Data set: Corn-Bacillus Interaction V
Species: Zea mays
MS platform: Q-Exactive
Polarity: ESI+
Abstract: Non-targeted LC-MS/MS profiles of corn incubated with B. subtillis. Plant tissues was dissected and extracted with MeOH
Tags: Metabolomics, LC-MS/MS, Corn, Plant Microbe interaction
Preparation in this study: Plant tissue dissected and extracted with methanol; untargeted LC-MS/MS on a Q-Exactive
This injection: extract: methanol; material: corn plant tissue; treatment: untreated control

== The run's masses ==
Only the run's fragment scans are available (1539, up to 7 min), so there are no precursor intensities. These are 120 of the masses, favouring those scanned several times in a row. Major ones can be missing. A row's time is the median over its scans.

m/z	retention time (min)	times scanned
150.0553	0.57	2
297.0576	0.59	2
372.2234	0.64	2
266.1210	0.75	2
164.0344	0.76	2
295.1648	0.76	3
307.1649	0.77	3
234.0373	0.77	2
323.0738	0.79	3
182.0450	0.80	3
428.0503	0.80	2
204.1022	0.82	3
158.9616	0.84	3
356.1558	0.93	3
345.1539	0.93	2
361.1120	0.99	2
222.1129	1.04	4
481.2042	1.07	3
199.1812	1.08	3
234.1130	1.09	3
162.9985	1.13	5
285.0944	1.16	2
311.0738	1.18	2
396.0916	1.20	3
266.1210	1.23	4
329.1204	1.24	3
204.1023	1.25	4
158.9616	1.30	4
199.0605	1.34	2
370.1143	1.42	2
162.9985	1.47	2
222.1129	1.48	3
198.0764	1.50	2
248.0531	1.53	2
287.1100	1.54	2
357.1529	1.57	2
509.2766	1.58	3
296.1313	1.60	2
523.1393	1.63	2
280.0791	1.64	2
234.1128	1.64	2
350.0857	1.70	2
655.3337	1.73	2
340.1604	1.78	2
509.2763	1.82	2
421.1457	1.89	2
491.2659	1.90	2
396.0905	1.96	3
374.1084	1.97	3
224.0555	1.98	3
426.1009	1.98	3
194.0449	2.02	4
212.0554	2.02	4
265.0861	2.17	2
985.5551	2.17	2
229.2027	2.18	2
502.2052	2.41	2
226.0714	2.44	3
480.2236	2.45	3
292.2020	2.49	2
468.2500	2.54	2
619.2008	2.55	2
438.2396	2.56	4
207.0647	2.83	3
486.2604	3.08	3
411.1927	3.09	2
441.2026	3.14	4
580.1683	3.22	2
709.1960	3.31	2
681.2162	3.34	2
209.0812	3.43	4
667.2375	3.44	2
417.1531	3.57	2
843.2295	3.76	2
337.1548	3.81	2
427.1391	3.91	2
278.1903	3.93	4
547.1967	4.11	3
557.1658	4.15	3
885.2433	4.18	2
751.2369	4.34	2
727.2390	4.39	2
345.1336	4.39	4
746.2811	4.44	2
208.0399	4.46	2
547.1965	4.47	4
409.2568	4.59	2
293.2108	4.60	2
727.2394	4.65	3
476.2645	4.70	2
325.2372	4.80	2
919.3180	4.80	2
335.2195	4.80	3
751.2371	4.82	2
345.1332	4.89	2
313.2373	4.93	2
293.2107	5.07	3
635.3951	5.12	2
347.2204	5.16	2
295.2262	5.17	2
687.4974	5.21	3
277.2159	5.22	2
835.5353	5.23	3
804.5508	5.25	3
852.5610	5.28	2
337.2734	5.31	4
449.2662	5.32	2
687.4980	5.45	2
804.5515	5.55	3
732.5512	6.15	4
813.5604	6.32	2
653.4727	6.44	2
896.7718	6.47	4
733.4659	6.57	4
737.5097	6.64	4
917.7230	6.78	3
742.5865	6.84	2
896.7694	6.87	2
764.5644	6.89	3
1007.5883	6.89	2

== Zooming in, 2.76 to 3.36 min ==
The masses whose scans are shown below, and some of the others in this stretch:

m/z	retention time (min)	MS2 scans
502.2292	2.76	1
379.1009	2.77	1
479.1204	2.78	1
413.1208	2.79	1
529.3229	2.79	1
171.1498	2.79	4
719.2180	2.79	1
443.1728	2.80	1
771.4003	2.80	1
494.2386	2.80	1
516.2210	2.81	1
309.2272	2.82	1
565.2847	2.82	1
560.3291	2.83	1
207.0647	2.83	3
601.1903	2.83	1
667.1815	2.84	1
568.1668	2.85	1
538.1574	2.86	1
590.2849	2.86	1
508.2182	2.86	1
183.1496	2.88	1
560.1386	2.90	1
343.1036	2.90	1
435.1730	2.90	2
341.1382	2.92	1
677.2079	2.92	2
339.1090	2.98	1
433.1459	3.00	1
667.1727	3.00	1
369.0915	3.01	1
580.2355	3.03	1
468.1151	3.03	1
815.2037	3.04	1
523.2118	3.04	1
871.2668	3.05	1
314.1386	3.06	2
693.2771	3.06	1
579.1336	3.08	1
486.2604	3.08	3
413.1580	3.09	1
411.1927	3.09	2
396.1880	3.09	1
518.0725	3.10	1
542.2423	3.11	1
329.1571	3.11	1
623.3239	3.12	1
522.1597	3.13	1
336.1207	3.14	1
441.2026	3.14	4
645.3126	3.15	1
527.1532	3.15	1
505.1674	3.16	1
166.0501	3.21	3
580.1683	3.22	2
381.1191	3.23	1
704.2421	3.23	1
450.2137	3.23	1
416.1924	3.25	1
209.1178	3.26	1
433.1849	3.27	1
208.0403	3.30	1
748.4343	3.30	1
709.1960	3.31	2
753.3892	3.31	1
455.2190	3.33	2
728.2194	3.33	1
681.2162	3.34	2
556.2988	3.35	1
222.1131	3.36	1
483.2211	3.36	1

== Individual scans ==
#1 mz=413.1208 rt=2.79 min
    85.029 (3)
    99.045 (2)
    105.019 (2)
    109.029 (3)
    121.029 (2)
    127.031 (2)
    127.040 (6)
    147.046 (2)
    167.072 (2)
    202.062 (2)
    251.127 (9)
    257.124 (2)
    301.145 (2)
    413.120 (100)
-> Best ion formula, uncertain: C20H22NaO8+. This scan alone may not settle the call.

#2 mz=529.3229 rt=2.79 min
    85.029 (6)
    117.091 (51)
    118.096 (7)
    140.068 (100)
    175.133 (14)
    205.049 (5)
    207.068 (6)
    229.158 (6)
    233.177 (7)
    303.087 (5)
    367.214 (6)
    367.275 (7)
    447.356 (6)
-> The ion is C24H49O12+. This ion alone may not settle the call. Some main peaks are unassigned, so the spectrum may be mixed.

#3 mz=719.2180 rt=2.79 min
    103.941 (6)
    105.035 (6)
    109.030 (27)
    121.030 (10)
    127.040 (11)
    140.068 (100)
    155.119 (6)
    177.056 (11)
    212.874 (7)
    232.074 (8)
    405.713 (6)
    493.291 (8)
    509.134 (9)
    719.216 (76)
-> Best ion formula, uncertain: C32H40NaO17+. This scan alone may not settle the call.

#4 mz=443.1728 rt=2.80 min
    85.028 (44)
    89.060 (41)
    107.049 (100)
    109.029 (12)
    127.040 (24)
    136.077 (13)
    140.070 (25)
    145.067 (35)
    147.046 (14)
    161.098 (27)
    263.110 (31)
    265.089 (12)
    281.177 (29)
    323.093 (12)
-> Neutral losses: C6H12O6 to 263.110. Low-mass fragments fit 136.077 C8H10NO+, 109.029 C6H5O2+, 89.060 C4H9O2+, 85.028 C4H5O2+. No formula scored well. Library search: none.

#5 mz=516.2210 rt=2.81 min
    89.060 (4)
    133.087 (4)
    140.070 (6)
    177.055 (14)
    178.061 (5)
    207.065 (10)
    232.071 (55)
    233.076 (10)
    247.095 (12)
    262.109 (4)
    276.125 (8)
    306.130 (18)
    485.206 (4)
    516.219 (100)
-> Likely COc1cc(C(NCCO)C(CO)Oc2c(OC)cc(C=CCO)cc2OC)cc(OC)c1OC (C25H35NO9, [M+Na]+).
Annotated peaks:
- m/z 89.060 C4H9O2+
- m/z 140.070 C7H10NO2+
- m/z 177.055 C10H9O3+
- m/z 207.065 C11H11O4+
- m/z 232.071 C11H13NaO4+•
- m/z 247.095 C12H16NaO4+
- m/z 262.109 C14H16NO4+
- m/z 276.125 C15H18NO4+
- m/z 306.130 C14H21NNaO5+
- m/z 516.219 C25H35NNaO9+ (precursor)
Structure candidates for C25H35NO9 [M+Na]+, most likely first:
- COc1cc(C(NCCO)C(CO)Oc2c(OC)cc(C=CCO)cc2OC)cc(OC)c1OC, p=72%
- none of these, p=28%

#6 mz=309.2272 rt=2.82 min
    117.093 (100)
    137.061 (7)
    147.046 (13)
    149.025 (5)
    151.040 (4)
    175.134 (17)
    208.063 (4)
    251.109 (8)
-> The ion is C15H33O6+. This scan alone may not settle the call. Some main peaks are unassigned, so the spectrum may be mixed.

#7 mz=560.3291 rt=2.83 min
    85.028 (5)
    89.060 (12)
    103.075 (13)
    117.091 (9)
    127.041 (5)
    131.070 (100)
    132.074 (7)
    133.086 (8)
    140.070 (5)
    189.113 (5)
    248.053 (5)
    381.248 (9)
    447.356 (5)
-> Best ion formula, uncertain: C24H50NO13+.
Annotated peaks:
- m/z 85.028 C4H5O2+
- m/z 89.060 C4H9O2+
- m/z 103.075 C5H11O2+
- m/z 117.091 C6H13O2+
- m/z 131.070 C6H11O3+
- m/z 133.086 C6H13O3+
- m/z 189.113 C9H17O4+
- m/z 381.248 C18H37O8+

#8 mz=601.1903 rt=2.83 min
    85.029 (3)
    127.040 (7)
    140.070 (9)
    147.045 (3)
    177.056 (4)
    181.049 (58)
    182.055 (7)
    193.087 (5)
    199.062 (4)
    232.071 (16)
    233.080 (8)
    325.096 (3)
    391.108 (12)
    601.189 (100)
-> C28H34NaO13+; most likely C28H34O13 as [M+Na]+. No structure assigned. This scan alone may not settle the call.
Annotated peaks:
- m/z 85.029 C4H5O2+
- m/z 181.049 C9H9O4+
- m/z 232.071 C11H13NaO4+•
- m/z 233.080 C13H13O4+
- m/z 601.189 C28H34NaO13+ (precursor)
Structure candidates for C28H34O13 [M+Na]+, most likely first:
- COc1cc(C=CC(=O)OCC2OC(Oc3c(OC)cc(C=CCO)cc3OC)C(O)C(O)C2O)cc(OC)c1O (in silico), p=17%
- none of these, p=83%

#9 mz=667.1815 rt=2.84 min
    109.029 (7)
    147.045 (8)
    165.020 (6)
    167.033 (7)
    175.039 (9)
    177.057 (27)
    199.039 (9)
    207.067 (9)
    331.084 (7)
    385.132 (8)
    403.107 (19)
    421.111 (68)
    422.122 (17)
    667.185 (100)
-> Tentatively COc1cc(C=CC(=O)OC2C(O)C(CO)OC2(COC(C)=O)OC2OC(COC(C)=O)C(O)C(O)C2OC(C)=O)ccc1O or a related isomer (C28H36O17, [M+Na]+). Class: Carboxylic acids and derivatives.
Annotated peaks:
- m/z 109.029 C6H5O2+
- m/z 167.033 C8H7O4+
- m/z 175.039 C10H7O3+
- m/z 199.039 C12H7O3+
- m/z 421.111 C18H22NaO10+
- m/z 422.122 C20H22O10+•
- m/z 667.185 C28H36NaO17+ (precursor)

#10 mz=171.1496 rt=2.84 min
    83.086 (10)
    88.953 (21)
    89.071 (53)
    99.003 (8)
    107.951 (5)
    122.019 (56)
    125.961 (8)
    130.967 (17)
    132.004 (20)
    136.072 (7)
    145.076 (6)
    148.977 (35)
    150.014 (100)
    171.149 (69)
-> Best ion formula, uncertain: C9H19N2O+. This spectrum alone may not be enough to confirm it. Some main peaks are unassigned, so the spectrum may be mixed.

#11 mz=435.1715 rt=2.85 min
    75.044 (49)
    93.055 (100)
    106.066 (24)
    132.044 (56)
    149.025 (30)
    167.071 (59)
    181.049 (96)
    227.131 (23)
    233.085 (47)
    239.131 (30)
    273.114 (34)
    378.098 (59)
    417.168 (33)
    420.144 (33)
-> Low-mass fragments fit 93.055 C3H9O3+, 75.044 C3H7O2+. No formula scored well. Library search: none.

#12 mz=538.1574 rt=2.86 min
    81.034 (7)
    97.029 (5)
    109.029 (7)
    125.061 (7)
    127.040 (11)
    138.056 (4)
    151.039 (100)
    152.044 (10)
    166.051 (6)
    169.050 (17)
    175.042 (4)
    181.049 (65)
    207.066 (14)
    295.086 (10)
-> The ion is C24H28NO13+.
Annotated peaks:
- m/z 81.034 C5H5O+
- m/z 97.029 C5H5O2+
- m/z 109.029 C6H5O2+
- m/z 151.039 C8H7O3+
- m/z 169.050 C8H9O4+
- m/z 181.049 C9H9O4+
- m/z 207.066 C11H11O4+

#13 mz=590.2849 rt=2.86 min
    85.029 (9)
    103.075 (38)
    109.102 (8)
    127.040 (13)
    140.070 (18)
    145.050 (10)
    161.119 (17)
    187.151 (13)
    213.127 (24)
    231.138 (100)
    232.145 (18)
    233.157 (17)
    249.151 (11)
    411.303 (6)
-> C27H44NO13+; most likely C27H40O13 as [M+NH4]+. No structure assigned.
Annotated peaks:
- m/z 85.029 C4H5O2+
- m/z 103.075 C5H11O2+
- m/z 109.102 C8H13+
- m/z 145.050 C6H9O4+
- m/z 161.119 C11H15N+•
- m/z 213.127 C15H17O+
- m/z 231.138 C15H19O2+
- m/z 232.145 C15H20O2+•
- m/z 249.151 C18H19N+•

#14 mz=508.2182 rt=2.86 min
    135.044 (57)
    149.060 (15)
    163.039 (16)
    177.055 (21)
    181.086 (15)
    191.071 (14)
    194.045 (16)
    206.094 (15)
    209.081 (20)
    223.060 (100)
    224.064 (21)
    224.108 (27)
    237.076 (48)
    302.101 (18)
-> Best ion formula, uncertain: C25H34NO10+. This scan alone may not settle the call.
Annotated peaks:
- m/z 135.044 C8H7O2+
- m/z 149.060 C9H9O2+
- m/z 163.039 C9H7O3+
- m/z 177.055 C10H9O3+
- m/z 181.086 C10H13O3+
- m/z 191.071 C11H11O3+
- m/z 194.045 C9H8NO4+
- m/z 206.094 C12H14O3+•
- m/z 209.081 C11H13O4+
- m/z 223.060 C11H11O5+
- m/z 224.108 C15H14NO+
- m/z 237.076 C12H13O5+
- m/z 302.101 C13H18O8+•

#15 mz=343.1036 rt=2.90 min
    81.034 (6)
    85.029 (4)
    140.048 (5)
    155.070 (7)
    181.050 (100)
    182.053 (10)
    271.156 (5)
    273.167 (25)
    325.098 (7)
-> Neutral losses: C6H10O5 to 181.050. Low-mass fragments fit 155.070 C8H11O3+, 81.034 C5H5O+. No formula scored well. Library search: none.

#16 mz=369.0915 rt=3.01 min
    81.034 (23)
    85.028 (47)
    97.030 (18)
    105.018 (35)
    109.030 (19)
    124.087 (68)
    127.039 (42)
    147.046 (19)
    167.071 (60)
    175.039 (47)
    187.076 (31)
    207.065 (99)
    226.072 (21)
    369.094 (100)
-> Low-mass fragments fit 127.039 C6H7O3+, 124.087 C6H10N3+, 105.018 C3H5O4+, 85.028 C4H5O2+, 81.034 C5H5O+. No formula scored well. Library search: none.

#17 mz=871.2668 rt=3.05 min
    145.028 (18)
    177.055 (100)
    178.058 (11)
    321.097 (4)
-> The ion is C42H47O20+.
Annotated peaks:
- m/z 145.028 C9H5O2+
- m/z 177.055 C10H9O3+
- m/z 321.097 C16H17O7+

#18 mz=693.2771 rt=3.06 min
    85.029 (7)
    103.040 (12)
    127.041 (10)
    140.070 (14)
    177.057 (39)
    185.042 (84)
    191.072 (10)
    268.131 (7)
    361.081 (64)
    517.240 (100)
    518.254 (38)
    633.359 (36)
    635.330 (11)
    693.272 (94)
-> Best ion formula, uncertain: C32H46NaO15+.
Annotated peaks:
- m/z 85.029 C4H5O2+
- m/z 103.040 C4H7O3+
- m/z 185.042 C6H10NaO5+
- m/z 517.240 C26H38NaO9+
- m/z 518.254 C28H38O9+•
- m/z 693.272 C32H46NaO15+ (precursor)

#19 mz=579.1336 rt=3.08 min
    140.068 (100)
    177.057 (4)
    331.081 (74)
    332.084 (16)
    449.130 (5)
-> Best ion formula, uncertain: C26H27O15+. Some main peaks are unassigned, so the spectrum may be mixed.

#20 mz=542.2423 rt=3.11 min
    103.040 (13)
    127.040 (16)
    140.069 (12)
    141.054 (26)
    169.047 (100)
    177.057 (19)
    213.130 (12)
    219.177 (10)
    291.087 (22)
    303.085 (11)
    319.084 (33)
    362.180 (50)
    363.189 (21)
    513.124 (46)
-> Neutral losses: C6H12O6 to 362.180. Low-mass fragments fit 127.040 C6H7O3+, 103.040 C4H7O3+. No formula scored well. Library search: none.

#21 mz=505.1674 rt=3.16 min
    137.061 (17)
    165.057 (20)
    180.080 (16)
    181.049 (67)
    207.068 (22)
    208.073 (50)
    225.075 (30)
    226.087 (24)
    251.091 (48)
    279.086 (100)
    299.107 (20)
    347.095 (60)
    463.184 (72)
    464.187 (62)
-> Best ion formula, uncertain: C25H29O11+.

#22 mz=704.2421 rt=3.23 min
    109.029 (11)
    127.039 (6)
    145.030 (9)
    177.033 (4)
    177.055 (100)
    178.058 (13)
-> C30H42NO18+; most likely C30H38O18 as [M+NH4]+. No structure assigned. Class: Carboxylic acids and derivatives.
Annotated peaks:
- m/z 109.029 C6H5O2+
- m/z 127.039 C6H7O3+
- m/z 177.055 C10H9O3+
Structure candidates for C30H38O18 [M+NH4]+, most likely first:
- COc1cc(C=CC(=O)OCC2OC(COC(C)=O)(OC3OC(COC(C)=O)C(OC(C)=O)C(O)C3OC(C)=O)C(O)C2O)ccc1O, p=8%
- COc1cc(C=CC(=O)OC2C(O)C(CO)OC2(COC(C)=O)OC2OC(COC(C)=O)C(O)C(OC(C)=O)C2OC(C)=O)ccc1O, p=6%
- COc1cc(C=CC(=O)OC2C(O)C(CO)OC2(COC(C)=O)OC2OC(COC(C)=O)C(OC(C)=O)C(OC(C)=O)C2O)ccc1O (in silico), p=4%
- none of these, p=82%

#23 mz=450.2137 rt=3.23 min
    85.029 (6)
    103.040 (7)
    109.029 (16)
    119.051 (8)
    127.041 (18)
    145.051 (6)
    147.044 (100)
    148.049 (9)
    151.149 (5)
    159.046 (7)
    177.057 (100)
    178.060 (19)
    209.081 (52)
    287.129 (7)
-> Low-mass fragments fit 103.040 C4H7O3+, 85.029 C4H5O2+. No formula scored well. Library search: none.

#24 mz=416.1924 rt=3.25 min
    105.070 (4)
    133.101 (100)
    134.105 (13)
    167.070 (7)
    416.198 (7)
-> C19H30NO9+; most likely C19H26O9 as [M+NH4]+. No structure assigned.
Annotated peaks:
- m/z 105.070 C8H9+
- m/z 133.101 C10H13+
- m/z 167.070 C9H11O3+
Structure candidates for C19H26O9 [M+NH4]+, most likely first:
- CC(C)c1ccc(COC2OC(COC(=O)CC(=O)O)C(O)C(O)C2O)cc1 (in silico), p=16%
- none of these, p=84%

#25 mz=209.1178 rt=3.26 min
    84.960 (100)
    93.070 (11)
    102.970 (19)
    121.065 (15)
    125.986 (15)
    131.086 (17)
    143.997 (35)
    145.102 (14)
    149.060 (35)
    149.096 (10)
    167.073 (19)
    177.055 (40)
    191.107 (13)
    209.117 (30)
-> The ion is C12H17O3+. Some main peaks are unassigned, so the spectrum may be mixed.

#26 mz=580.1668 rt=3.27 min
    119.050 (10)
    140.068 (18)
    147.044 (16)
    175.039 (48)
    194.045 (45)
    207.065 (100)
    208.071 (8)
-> Best ion formula, uncertain: C26H30NO14+.
Annotated peaks:
- m/z 147.044 C9H7O2+
- m/z 175.039 C10H7O3+
- m/z 194.045 C9H8NO4+
- m/z 207.065 C11H11O4+

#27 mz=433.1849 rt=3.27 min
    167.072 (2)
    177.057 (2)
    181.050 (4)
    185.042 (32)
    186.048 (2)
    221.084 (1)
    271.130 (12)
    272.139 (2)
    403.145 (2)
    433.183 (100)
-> Best ion formula, uncertain: C21H30NaO8+.
Annotated peaks:
- m/z 181.050 C9H9O4+
- m/z 185.042 C6H10NaO5+
- m/z 271.130 C15H20NaO3+
- m/z 433.183 C21H30NaO8+ (precursor)

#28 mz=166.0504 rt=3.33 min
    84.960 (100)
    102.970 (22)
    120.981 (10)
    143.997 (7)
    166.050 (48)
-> Likely calcium adduct ion: CaC2H12N3O3+.

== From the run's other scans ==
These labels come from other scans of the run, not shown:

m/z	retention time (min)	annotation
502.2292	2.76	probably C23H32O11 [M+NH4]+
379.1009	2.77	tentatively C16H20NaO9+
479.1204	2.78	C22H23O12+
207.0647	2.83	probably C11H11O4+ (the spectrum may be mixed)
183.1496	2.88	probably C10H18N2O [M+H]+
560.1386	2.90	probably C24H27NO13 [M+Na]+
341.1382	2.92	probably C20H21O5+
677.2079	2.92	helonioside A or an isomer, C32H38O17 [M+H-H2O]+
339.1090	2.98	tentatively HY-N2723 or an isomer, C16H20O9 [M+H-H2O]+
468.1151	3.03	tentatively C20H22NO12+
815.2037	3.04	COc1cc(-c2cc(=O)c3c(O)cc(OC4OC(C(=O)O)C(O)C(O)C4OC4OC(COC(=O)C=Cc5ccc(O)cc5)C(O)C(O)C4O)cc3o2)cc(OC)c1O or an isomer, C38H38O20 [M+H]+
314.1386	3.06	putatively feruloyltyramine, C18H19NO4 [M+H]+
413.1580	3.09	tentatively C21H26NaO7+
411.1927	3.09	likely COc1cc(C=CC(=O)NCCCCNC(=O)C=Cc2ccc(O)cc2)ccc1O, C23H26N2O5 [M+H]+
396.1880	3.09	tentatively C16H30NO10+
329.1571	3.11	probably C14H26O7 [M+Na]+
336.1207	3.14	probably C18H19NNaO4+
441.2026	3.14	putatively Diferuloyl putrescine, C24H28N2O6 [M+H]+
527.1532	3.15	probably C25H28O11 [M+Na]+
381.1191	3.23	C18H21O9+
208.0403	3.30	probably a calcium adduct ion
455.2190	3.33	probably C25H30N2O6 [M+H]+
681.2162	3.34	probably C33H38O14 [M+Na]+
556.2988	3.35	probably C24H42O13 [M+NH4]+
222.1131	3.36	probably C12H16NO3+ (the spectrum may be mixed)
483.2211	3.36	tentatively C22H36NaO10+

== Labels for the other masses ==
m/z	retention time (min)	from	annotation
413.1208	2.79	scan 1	tentatively C20H22NaO8+
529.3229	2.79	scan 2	probably C24H49O12+ (the spectrum may be mixed)
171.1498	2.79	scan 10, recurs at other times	tentatively C9H19N2O+ (the spectrum may be mixed) (perhaps background, or a peak's tail)
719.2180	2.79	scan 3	tentatively C32H40NaO17+
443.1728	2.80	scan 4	unlabelled
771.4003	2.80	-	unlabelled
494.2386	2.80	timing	probably [M+H]+ of the molecule that gives 516.2210 (C25H35NO9)
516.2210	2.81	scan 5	likely COc1cc(C(NCCO)C(CO)Oc2c(OC)cc(C=CCO)cc2OC)cc(OC)c1OC, C25H35NO9 [M+Na]+
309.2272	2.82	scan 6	probably C15H33O6+ (the spectrum may be mixed)
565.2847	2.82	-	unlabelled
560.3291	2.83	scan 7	tentatively C24H50NO13+
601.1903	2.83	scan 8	probably C28H34O13 [M+Na]+
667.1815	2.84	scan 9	tentatively COc1cc(C=CC(=O)OC2C(O)C(CO)OC2(COC(C)=O)OC2OC(COC(C)=O)C(O)C(O)C2OC(C)=O)ccc1O or an isomer, C28H36O17 [M+Na]+
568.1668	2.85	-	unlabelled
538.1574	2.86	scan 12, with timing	probably [M+H]+ of the molecule that gives 560.1386 (C24H27NO13)
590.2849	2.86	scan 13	probably C27H40O13 [M+NH4]+
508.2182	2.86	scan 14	tentatively C25H34NO10+
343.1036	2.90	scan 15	unlabelled
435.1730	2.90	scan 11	unlabelled
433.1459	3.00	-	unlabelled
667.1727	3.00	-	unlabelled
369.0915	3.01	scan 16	unlabelled
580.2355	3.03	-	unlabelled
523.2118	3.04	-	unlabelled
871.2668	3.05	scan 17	C42H47O20+
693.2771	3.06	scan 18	tentatively C32H46NaO15+
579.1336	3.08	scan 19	tentatively C26H27O15+ (the spectrum may be mixed)
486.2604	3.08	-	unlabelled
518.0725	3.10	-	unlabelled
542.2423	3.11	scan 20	unlabelled
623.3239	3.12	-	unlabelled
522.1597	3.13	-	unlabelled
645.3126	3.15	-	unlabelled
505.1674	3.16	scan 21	tentatively C25H29O11+
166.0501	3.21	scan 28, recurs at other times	probably a calcium adduct ion (perhaps background, or a peak's tail)
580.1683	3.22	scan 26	tentatively C26H30NO14+
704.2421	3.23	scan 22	probably C30H38O18 [M+NH4]+
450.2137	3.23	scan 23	unlabelled
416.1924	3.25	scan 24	probably C19H26O9 [M+NH4]+
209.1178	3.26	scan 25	probably C12H17O3+ (the spectrum may be mixed)
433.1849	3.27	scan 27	tentatively C21H30NaO8+
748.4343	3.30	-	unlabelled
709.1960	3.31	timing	probably [M+Na]+ of the molecule that gives 704.2421 (C30H38O18)
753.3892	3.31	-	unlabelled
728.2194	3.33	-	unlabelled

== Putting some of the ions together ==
- At 2.81 min, 2 masses probably come from one molecule, likely COc1cc(C(NCCO)C(CO)Oc2c(OC)cc(C=CCO)cc2OC)cc(OC)c1OC (C25H35NO9): 516.2210 [M+Na]+ and 494.2386 [M+H]+.
- At 2.90 min, 2 masses probably come from one molecule, C24H27NO13: 560.1386 [M+Na]+ and 538.1574 [M+H]+.
- At 3.23 min, 2 masses probably come from one molecule, C30H38O18: 704.2421 [M+NH4]+ and 709.1960 [M+Na]+.